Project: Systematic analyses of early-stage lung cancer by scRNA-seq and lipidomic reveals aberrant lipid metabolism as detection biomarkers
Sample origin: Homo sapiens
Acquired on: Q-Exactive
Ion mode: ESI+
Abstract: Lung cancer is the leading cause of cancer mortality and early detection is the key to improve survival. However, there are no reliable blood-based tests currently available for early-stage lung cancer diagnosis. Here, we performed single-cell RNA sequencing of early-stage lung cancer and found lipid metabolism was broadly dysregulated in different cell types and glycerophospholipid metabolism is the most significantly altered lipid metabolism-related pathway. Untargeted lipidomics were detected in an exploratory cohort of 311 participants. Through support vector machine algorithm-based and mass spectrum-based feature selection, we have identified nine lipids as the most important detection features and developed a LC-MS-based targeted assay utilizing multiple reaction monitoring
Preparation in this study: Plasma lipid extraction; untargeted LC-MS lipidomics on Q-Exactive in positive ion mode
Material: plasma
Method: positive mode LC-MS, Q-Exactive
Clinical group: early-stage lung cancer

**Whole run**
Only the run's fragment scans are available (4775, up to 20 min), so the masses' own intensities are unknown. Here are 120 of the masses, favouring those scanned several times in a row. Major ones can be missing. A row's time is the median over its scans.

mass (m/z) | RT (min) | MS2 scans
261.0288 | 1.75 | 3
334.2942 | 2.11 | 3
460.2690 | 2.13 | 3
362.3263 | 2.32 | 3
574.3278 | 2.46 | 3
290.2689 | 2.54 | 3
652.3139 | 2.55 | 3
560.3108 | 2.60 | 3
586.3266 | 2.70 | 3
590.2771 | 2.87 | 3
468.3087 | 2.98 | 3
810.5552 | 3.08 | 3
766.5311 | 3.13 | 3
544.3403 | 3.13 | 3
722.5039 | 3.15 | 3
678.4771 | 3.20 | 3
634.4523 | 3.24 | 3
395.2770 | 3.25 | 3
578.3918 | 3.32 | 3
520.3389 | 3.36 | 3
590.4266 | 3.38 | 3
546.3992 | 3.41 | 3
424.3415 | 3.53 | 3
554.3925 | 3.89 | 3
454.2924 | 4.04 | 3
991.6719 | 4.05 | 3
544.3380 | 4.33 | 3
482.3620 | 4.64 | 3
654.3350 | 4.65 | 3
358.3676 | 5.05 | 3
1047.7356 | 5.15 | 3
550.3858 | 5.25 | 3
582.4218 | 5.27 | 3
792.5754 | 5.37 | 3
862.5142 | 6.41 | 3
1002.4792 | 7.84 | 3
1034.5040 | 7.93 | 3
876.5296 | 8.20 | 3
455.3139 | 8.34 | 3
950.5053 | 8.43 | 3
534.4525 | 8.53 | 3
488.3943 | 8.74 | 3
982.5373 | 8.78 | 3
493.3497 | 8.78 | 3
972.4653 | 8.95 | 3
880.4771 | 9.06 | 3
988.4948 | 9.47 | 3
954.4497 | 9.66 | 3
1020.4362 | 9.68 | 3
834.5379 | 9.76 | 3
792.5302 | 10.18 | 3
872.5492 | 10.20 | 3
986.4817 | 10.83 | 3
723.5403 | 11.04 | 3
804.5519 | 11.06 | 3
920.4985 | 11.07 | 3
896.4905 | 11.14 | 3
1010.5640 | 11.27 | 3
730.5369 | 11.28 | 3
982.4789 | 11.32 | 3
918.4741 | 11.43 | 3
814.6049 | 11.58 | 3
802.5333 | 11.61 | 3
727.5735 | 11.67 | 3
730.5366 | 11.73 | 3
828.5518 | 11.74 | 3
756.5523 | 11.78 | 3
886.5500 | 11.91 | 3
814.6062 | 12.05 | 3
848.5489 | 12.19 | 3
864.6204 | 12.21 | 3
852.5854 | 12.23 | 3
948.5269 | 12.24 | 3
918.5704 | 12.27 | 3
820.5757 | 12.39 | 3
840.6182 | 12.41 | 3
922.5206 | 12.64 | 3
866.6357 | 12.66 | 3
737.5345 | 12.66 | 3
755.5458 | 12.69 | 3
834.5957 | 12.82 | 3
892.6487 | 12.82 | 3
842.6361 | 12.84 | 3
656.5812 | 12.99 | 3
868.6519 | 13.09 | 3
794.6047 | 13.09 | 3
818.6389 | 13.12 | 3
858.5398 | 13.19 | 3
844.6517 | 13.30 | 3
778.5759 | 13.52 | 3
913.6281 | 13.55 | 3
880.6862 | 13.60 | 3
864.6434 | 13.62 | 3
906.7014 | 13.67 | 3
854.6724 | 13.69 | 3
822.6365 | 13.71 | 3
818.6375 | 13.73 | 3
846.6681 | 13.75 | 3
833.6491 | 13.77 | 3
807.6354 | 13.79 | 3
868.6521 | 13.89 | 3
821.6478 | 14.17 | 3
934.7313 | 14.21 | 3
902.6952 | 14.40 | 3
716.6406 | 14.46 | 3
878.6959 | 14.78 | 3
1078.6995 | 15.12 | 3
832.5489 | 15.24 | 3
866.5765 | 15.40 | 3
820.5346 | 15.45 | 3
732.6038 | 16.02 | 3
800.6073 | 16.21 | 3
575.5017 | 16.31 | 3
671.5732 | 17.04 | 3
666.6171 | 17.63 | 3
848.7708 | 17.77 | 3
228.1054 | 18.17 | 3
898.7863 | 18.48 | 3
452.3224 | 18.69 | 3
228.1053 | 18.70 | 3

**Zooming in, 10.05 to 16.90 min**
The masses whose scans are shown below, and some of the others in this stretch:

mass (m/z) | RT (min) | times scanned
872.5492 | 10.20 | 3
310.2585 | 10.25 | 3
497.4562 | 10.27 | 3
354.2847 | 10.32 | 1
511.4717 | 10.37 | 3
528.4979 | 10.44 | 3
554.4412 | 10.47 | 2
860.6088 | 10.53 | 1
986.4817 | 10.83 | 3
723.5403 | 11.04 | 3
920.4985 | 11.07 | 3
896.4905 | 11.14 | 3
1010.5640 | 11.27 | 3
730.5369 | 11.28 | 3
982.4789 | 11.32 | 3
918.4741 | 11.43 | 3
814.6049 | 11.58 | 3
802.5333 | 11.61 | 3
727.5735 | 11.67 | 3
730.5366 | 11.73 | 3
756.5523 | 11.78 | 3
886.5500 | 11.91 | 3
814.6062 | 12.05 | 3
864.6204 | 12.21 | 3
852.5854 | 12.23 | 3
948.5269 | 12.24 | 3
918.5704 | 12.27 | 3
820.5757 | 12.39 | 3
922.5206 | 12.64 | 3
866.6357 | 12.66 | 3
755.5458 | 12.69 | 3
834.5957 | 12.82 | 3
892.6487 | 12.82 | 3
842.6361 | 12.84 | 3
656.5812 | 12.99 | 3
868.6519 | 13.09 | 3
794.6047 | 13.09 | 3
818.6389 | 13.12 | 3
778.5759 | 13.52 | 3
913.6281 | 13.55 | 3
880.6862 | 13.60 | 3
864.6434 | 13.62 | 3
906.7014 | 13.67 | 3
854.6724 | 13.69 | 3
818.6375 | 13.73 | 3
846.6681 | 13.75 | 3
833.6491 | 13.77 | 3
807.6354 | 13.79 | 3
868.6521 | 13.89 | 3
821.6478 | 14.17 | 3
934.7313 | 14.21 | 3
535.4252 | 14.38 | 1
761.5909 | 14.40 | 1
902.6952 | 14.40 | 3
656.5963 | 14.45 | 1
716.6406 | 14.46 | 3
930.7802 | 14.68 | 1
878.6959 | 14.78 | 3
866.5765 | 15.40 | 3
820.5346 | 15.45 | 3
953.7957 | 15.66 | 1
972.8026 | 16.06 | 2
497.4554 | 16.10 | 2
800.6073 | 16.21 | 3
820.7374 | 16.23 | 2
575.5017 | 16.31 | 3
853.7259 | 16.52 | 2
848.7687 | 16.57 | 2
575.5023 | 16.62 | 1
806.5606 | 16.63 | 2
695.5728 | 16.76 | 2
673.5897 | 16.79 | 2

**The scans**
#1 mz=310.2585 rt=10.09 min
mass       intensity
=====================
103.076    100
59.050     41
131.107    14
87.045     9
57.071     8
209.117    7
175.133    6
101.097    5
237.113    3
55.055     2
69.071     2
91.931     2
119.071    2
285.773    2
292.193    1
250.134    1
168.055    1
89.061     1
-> Ion C15H36NO5+, likely [M+NH4]+ of C15H32O5; structure open. Likely class: Organooxygen compounds.
Peak assignments:
57.071 C4H9+
59.050 C3H7O+
87.045 C4H7O2+
101.097 C6H13O+
103.076 C5H11O2+
131.107 C7H15O2+
Structure candidates for C15H32O5 [M+NH4]+, most likely first:
CCCCOCCOCCOCOCCOCCCC (in silico) 19%
something else 81%

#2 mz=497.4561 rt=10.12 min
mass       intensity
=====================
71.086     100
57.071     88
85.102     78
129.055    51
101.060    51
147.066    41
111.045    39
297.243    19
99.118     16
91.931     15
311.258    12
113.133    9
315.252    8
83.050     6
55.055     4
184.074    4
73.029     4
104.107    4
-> Composition C31H61O4+; not identified further. Likely class: Fatty Acyls.
Peak assignments:
55.055 C4H7+
57.071 C4H9+
71.086 C5H11+
83.050 C5H7O+
85.102 C6H13+
99.118 C7H15+
101.060 C5H9O2+
111.045 C6H7O2+
113.133 C8H17+
129.055 C6H9O3+
147.066 C6H11O4+
297.243 C18H33O3+
311.258 C19H35O3+
315.252 C18H35O4+

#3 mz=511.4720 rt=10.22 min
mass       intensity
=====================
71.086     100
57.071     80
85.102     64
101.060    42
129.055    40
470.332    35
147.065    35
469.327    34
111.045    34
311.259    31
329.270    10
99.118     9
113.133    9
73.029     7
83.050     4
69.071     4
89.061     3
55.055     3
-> Composition C32H63O4+; not identified further. Likely class: Fatty Acyls.
Peak assignments:
57.071 C4H9+
71.086 C5H11+
73.029 C3H5O2+
85.102 C6H13+
99.118 C7H15+
101.060 C5H9O2+
111.045 C6H7O2+
113.133 C8H17+
129.055 C6H9O3+
147.065 C6H11O4+
311.259 C19H35O3+
329.270 C19H37O4+

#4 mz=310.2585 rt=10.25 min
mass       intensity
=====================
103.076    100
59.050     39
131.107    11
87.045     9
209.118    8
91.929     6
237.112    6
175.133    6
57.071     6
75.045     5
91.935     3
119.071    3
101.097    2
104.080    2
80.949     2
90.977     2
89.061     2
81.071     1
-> Ion C15H36NO5+, likely [M+NH4]+ of C15H32O5; structure open. Likely class: Organooxygen compounds.
Peak assignments:
57.071 C4H9+
59.050 C3H7O+
75.045 C3H7O2+
87.045 C4H7O2+
103.076 C5H11O2+
131.107 C7H15O2+
Structure candidates for C15H32O5 [M+NH4]+, most likely first:
CCCCOCCOCCOCOCCOCCCC (in silico) 19%
something else 81%

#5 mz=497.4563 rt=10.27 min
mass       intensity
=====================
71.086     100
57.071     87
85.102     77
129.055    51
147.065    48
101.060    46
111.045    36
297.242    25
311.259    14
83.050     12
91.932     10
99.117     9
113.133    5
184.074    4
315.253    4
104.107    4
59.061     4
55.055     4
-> Composition C31H61O4+; not identified further.
Peak assignments:
57.071 C4H9+
71.086 C5H11+
83.050 C5H7O+
85.102 C6H13+
99.117 C7H15+
101.060 C5H9O2+
111.045 C6H7O2+
113.133 C8H17+
129.055 C6H9O3+
147.065 C6H11O4+
297.242 C18H33O3+
311.259 C19H35O3+
315.253 C18H35O4+

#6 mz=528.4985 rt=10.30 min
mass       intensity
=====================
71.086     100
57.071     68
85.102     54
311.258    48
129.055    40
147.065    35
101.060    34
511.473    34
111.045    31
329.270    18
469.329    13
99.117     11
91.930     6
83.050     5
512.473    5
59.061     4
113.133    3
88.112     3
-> Ion C32H66NO4+, likely [M+NH4]+ of C32H62O4; structure open. Likely class: Fatty Acyls.
Peak assignments:
57.071 C4H9+
71.086 C5H11+
83.050 C5H7O+
85.102 C6H13+
99.117 C7H15+
101.060 C5H9O2+
111.045 C6H7O2+
129.055 C6H9O3+
147.065 C6H11O4+
329.270 C19H37O4+
511.473 C32H63O4+ (NH3 lost)
512.473 C31H62NO4+ (CH4 lost)
Structure candidates for C32H62O4 [M+NH4]+, most likely first:
bis(11-methyldodecyl) hexanedioate, CC(C)CCCCCCCCCCOC(=O)CCCCC(=O)OCCCCCCCCCCC(C)C 23%
ditridecyl hexanedioate, CCCCCCCCCCCCCOC(=O)CCCCC(=O)OCCCCCCCCCCCCC 6%
bis(3-butylnonyl) hexanedioate, CCCCCCC(CCCC)CCOC(=O)CCCCC(=O)OCCC(CCCC)CCCCCC 5%
something else 66%

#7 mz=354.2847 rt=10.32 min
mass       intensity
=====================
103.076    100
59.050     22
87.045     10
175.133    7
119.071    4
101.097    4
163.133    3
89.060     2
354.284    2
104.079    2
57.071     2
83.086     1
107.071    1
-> Ion C17H40NO6+, likely [M+NH4]+ of C17H36O6; structure open. Likely class: Organooxygen compounds.
Peak assignments:
59.050 C3H7O+
87.045 C4H7O2+
103.076 C5H11O2+
175.133 C9H19O3+
354.284 C17H40NO6+ precursor
Structure candidates for C17H36O6 [M+NH4]+, most likely first:
CCCCOCCOCCOCOCCOCCOCCCC 42%
something else 58%

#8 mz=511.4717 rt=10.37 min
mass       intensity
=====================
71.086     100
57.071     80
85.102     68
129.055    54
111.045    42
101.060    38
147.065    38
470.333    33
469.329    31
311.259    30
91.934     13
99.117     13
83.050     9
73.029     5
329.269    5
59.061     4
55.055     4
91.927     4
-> Composition C32H63O4+; not identified further.
Peak assignments:
55.055 C4H7+
57.071 C4H9+
71.086 C5H11+
73.029 C3H5O2+
83.050 C5H7O+
85.102 C6H13+
99.117 C7H15+
101.060 C5H9O2+
111.045 C6H7O2+
129.055 C6H9O3+
147.065 C6H11O4+
311.259 C19H35O3+
329.269 C19H37O4+

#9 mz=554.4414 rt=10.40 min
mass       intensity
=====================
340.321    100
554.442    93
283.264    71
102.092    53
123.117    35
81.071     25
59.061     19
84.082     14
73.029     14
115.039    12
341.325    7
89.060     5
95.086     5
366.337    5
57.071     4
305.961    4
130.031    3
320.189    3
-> Composition C32H60NO6+; not identified further. Likely class: Fatty Acyls.
Peak assignments:
57.071 C4H9+
73.029 C3H5O2+
81.071 C6H9+
84.082 C5H10N+
95.086 C7H11+
102.092 C5H12NO+
115.039 C5H7O3+
123.117 C9H15+
283.264 C18H35O2+
340.321 C21H42NO2+
366.337 C23H44NO2+
554.442 C32H60NO6+ precursor

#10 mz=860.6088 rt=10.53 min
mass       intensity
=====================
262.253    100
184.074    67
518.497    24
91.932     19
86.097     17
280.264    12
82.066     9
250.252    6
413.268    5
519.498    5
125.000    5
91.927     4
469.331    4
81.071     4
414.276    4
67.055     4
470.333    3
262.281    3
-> By mass alone: 86.097 C5H12N+, 82.066 C5H8N+.

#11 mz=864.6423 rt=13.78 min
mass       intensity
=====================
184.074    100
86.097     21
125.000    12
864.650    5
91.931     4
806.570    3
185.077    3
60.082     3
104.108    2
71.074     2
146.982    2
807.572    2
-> Lipid: PC 42:5 (C50H90NO8P, [M+H]+).
Peak assignments:
86.097 C5H12N+
125.000 C2H6O4P+
864.650 C50H91NO8P+ precursor

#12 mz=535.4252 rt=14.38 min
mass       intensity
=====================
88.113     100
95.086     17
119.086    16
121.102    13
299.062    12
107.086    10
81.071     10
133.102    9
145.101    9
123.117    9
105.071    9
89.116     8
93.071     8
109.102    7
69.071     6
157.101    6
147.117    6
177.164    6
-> Ranked ion formulas (unconfirmed): C35H55N2O2+, score 0.22. By mass alone: 133.102 C10H13+, 123.117 C9H15+, 121.102 C9H13+, 119.086 C9H11+, 109.102 C8H13+, 107.086 C8H11+, 105.071 C8H9+, 95.086 C7H11+, 93.071 C7H9+, 88.113 C5H14N+, 81.071 C6H9+, 69.071 C5H9+.

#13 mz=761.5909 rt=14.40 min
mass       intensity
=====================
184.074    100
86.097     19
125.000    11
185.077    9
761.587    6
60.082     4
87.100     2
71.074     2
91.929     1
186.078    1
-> Probably PC 34:1, C42H82NO8P, as [M+H]+. The selected precursor is its M+1 isotope peak.

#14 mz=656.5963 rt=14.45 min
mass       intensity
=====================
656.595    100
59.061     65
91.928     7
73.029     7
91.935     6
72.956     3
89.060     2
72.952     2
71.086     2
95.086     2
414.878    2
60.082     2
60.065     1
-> By mass alone: 73.029 C3H5O2+, 59.061 C2H7N2+.

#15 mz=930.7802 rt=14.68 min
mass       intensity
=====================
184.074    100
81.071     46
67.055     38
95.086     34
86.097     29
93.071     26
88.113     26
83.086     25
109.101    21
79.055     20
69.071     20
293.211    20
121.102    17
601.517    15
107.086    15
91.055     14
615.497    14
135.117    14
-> By mass alone: 135.117 C10H15+, 121.102 C9H13+, 109.101 C8H13+, 107.086 C8H11+, 95.086 C7H11+, 93.071 C7H9+, 91.055 C7H7+, 88.113 C5H14N+, 86.097 C5H12N+, 83.086 C6H11+, 81.071 C6H9+, 79.055 C6H7+, 69.071 C5H9+, 67.055 C5H7+.

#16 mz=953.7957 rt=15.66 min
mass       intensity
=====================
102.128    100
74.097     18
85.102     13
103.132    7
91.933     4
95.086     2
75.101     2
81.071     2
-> By mass alone: 102.128 C6H16N+, 85.102 C6H13+, 74.097 C4H12N+.

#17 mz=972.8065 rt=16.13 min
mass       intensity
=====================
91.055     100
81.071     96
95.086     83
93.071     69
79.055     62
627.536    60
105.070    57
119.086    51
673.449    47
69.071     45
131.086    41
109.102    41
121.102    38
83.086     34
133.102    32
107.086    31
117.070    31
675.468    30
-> Formula only (level 4): ion C63H106NO6+; adduct uncertain.
Peak assignments:
69.071 C5H9+
79.055 C6H7+
81.071 C6H9+
83.086 C6H11+
91.055 C7H7+
93.071 C7H9+
95.086 C7H11+
105.070 C8H9+
107.086 C8H11+
109.102 C8H13+
117.070 C9H9+
119.086 C9H11+
121.102 C9H13+
131.086 C10H11+
133.102 C10H13+
627.536 C41H71O4+
675.468 C43H63O6+

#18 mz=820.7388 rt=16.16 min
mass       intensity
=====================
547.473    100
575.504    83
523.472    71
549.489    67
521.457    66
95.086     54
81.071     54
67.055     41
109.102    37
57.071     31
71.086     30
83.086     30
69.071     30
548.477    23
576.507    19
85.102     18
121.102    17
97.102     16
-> triacylglycerol; TG 48:2; C51H94O6; [M+NH4]+.
Peak assignments:
57.071 C4H9+
67.055 C5H7+
69.071 C5H9+
71.086 C5H11+
81.071 C6H9+
83.086 C6H11+
85.102 C6H13+
95.086 C7H11+
97.102 C7H13+
109.102 C8H13+
121.102 C9H13+
521.457 C33H61O4+
523.472 C33H63O4+
547.473 C35H63O4+
549.489 C35H65O4+
575.504 C37H67O4+

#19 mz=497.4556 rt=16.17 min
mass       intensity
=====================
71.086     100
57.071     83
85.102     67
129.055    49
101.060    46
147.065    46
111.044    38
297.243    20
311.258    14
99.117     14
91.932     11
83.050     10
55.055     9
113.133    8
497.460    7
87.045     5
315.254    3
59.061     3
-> Composition C31H61O4+; not identified further. Likely class: Fatty Acyls.
Peak assignments:
55.055 C4H7+
57.071 C4H9+
71.086 C5H11+
83.050 C5H7O+
85.102 C6H13+
87.045 C4H7O2+
99.117 C7H15+
101.060 C5H9O2+
111.044 C6H7O2+
113.133 C8H17+
129.055 C6H9O3+
147.065 C6H11O4+
297.243 C18H33O3+
311.258 C19H35O3+
497.460 C31H61O4+ precursor

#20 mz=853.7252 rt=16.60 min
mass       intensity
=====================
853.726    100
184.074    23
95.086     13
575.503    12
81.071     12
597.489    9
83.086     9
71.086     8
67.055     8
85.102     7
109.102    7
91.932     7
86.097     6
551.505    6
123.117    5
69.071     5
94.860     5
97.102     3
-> By mass alone: 123.117 C9H15+, 109.102 C8H13+, 97.102 C7H13+, 95.086 C7H11+, 86.097 C5H12N+, 85.102 C6H13+, 83.086 C6H11+, 81.071 C6H9+, 71.086 C5H11+, 69.071 C5H9+, 67.055 C5H7+.

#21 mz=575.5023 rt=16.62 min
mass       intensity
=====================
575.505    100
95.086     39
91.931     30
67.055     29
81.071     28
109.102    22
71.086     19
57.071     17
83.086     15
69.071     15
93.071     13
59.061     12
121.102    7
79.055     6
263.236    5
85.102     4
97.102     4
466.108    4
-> Tentative composition C37H67O4+. This spectrum alone may not be enough to confirm it.
Peak assignments:
57.071 C4H9+
67.055 C5H7+
69.071 C5H9+
71.086 C5H11+
79.055 C6H7+
81.071 C6H9+
83.086 C6H11+
85.102 C6H13+
93.071 C7H9+
95.086 C7H11+
97.102 C7H13+
109.102 C8H13+
121.102 C9H13+
575.505 C37H67O4+ precursor

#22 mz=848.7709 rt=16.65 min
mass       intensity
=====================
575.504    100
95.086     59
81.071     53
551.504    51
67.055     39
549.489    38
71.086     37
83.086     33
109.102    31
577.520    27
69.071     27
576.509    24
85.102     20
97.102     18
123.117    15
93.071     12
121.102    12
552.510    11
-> triacylglycerol; TG 50:2; C53H98O6; [M+NH4]+.
Peak assignments:
67.055 C5H7+
69.071 C5H9+
71.086 C5H11+
81.071 C6H9+
83.086 C6H11+
85.102 C6H13+
93.071 C7H9+
95.086 C7H11+
97.102 C7H13+
109.102 C8H13+
121.102 C9H13+
123.117 C9H15+
549.489 C35H65O4+
551.504 C35H67O4+
575.504 C37H67O4+
577.520 C37H69O4+

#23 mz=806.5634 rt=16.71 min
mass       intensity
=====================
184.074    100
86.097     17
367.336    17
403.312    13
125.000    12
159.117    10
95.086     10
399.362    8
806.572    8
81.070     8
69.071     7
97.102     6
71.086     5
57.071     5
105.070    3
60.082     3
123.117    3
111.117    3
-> A weak lead: PC 38:6, C46H80NO8P, [M+H]+.
Peak assignments:
57.071 C4H9+
69.071 C5H9+
71.086 C5H11+
81.070 C6H9+
86.097 C5H12N+
95.086 C7H11+
97.102 C7H13+
125.000 C2H6O4P+
159.117 C12H15+
367.336 C27H43+
399.362 C28H47O+
806.572 C46H81NO8P+ precursor

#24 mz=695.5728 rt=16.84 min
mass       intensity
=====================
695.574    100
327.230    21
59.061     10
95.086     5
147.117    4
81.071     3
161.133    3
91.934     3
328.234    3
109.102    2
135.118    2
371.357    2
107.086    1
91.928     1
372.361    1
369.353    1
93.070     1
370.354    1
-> A weak lead: CE 20:4, C47H76O2, [M+Na]+.
Peak assignments:
81.071 C6H9+
93.070 C7H9+
95.086 C7H11+
107.086 C8H11+
109.102 C8H13+
135.118 C10H15+
147.117 C11H15+
161.133 C12H17+
327.230 C20H32NaO2+
695.574 C47H76NaO2+ precursor

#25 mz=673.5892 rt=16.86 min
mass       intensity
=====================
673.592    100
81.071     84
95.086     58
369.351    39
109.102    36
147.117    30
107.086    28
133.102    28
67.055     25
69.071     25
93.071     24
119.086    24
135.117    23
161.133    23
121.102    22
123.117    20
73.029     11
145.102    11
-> Comes out with scan 24, and together they fit one molecule, C47H76O2, as [M+Na]+ there and [M+H]+ here. Probably CE 20:4, C47H76O2, as [M+H]+.
Peak assignments:
67.055 C5H7+
69.071 C5H9+
73.029 C3H5O2+
81.071 C6H9+
93.071 C7H9+
95.086 C7H11+
107.086 C8H11+
109.102 C8H13+
119.086 C9H11+
121.102 C9H13+
123.117 C9H15+
133.102 C10H13+
135.117 C10H15+
145.102 C11H13+
147.117 C11H15+
161.133 C12H17+
369.351 C27H45+
673.592 C47H77O2+ precursor

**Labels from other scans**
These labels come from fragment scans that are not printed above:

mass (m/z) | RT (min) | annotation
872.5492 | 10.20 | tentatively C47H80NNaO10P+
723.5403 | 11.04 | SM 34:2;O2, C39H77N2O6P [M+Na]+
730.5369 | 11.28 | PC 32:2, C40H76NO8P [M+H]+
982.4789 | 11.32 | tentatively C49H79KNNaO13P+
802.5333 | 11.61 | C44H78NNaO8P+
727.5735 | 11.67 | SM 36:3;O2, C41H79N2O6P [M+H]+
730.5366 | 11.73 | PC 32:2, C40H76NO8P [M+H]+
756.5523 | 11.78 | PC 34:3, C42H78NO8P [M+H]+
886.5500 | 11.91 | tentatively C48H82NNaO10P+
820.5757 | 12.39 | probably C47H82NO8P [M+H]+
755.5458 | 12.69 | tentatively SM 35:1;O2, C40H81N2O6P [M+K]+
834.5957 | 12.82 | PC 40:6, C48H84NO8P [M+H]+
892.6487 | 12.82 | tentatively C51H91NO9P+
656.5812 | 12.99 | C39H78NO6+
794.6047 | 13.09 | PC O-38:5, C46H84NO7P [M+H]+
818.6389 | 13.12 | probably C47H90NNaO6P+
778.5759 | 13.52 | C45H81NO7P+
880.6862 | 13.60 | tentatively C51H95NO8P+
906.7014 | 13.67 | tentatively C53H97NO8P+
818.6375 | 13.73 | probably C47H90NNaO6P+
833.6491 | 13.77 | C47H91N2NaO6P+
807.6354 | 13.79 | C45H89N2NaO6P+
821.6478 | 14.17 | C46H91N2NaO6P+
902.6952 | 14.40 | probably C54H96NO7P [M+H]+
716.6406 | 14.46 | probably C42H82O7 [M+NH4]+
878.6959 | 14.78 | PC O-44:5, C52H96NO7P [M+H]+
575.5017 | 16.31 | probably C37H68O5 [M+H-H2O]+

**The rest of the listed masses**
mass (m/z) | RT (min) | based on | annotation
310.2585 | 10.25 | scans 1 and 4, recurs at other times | probably C15H32O5 [M+NH4]+ (perhaps background, or a peak's tail)
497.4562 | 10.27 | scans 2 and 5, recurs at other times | C31H61O4+ (perhaps background, or a peak's tail)
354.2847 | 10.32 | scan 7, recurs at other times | probably C17H36O6 [M+NH4]+ (perhaps background, or a peak's tail)
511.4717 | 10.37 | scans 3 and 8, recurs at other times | C32H63O4+ (perhaps background, or a peak's tail)
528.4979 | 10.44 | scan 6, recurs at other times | probably C32H62O4 [M+NH4]+ (perhaps background, or a peak's tail)
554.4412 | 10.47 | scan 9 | C32H60NO6+
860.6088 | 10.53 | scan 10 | unknown
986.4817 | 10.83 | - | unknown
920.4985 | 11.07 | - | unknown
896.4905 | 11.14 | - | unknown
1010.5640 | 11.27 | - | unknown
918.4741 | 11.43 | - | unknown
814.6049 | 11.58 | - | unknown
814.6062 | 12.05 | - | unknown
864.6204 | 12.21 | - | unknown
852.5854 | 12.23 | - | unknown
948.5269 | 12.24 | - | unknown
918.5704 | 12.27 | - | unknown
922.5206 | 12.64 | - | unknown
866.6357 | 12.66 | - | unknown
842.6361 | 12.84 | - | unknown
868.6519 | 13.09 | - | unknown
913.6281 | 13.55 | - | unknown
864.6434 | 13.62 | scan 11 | PC 42:5, C50H90NO8P [M+H]+
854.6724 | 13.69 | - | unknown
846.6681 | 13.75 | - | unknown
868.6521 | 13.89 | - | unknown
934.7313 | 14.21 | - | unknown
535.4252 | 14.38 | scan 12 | unknown
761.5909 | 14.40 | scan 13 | perhaps an isotope peak of C42H83NO8P+
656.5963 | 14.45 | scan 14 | unknown
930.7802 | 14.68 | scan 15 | unknown
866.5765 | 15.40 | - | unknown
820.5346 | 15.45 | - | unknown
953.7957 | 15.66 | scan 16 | unknown
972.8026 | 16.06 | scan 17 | C63H106NO6+
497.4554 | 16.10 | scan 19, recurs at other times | C31H61O4+ (perhaps background, or a peak's tail)
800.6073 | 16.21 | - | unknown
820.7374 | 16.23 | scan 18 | TG 48:2, C51H94O6 [M+NH4]+
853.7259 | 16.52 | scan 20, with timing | probably [M+Na]+ of the molecule that gives 848.7687 (TG 50:2)
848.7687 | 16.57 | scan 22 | TG 50:2, C53H98O6 [M+NH4]+
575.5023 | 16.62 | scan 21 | tentatively C37H67O4+
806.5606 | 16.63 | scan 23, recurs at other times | tentatively PC 38:6, C46H80NO8P [M+H]+ (perhaps background, or a peak's tail)
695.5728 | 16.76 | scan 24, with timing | probably [M+Na]+ of the molecule that gives 673.5897 (likely CE 20:4)
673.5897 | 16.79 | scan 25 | likely CE 20:4, C47H76O2 [M+H]+

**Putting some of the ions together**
- At 16.57 min, 2 masses probably come from one molecule, TG 50:2 (C53H98O6): 848.7687 [M+NH4]+ and 853.7259 [M+Na]+.
- At 16.79 min, 2 masses probably come from one molecule, likely CE 20:4 (C47H76O2): 673.5897 [M+H]+ and 695.5728 [M+Na]+.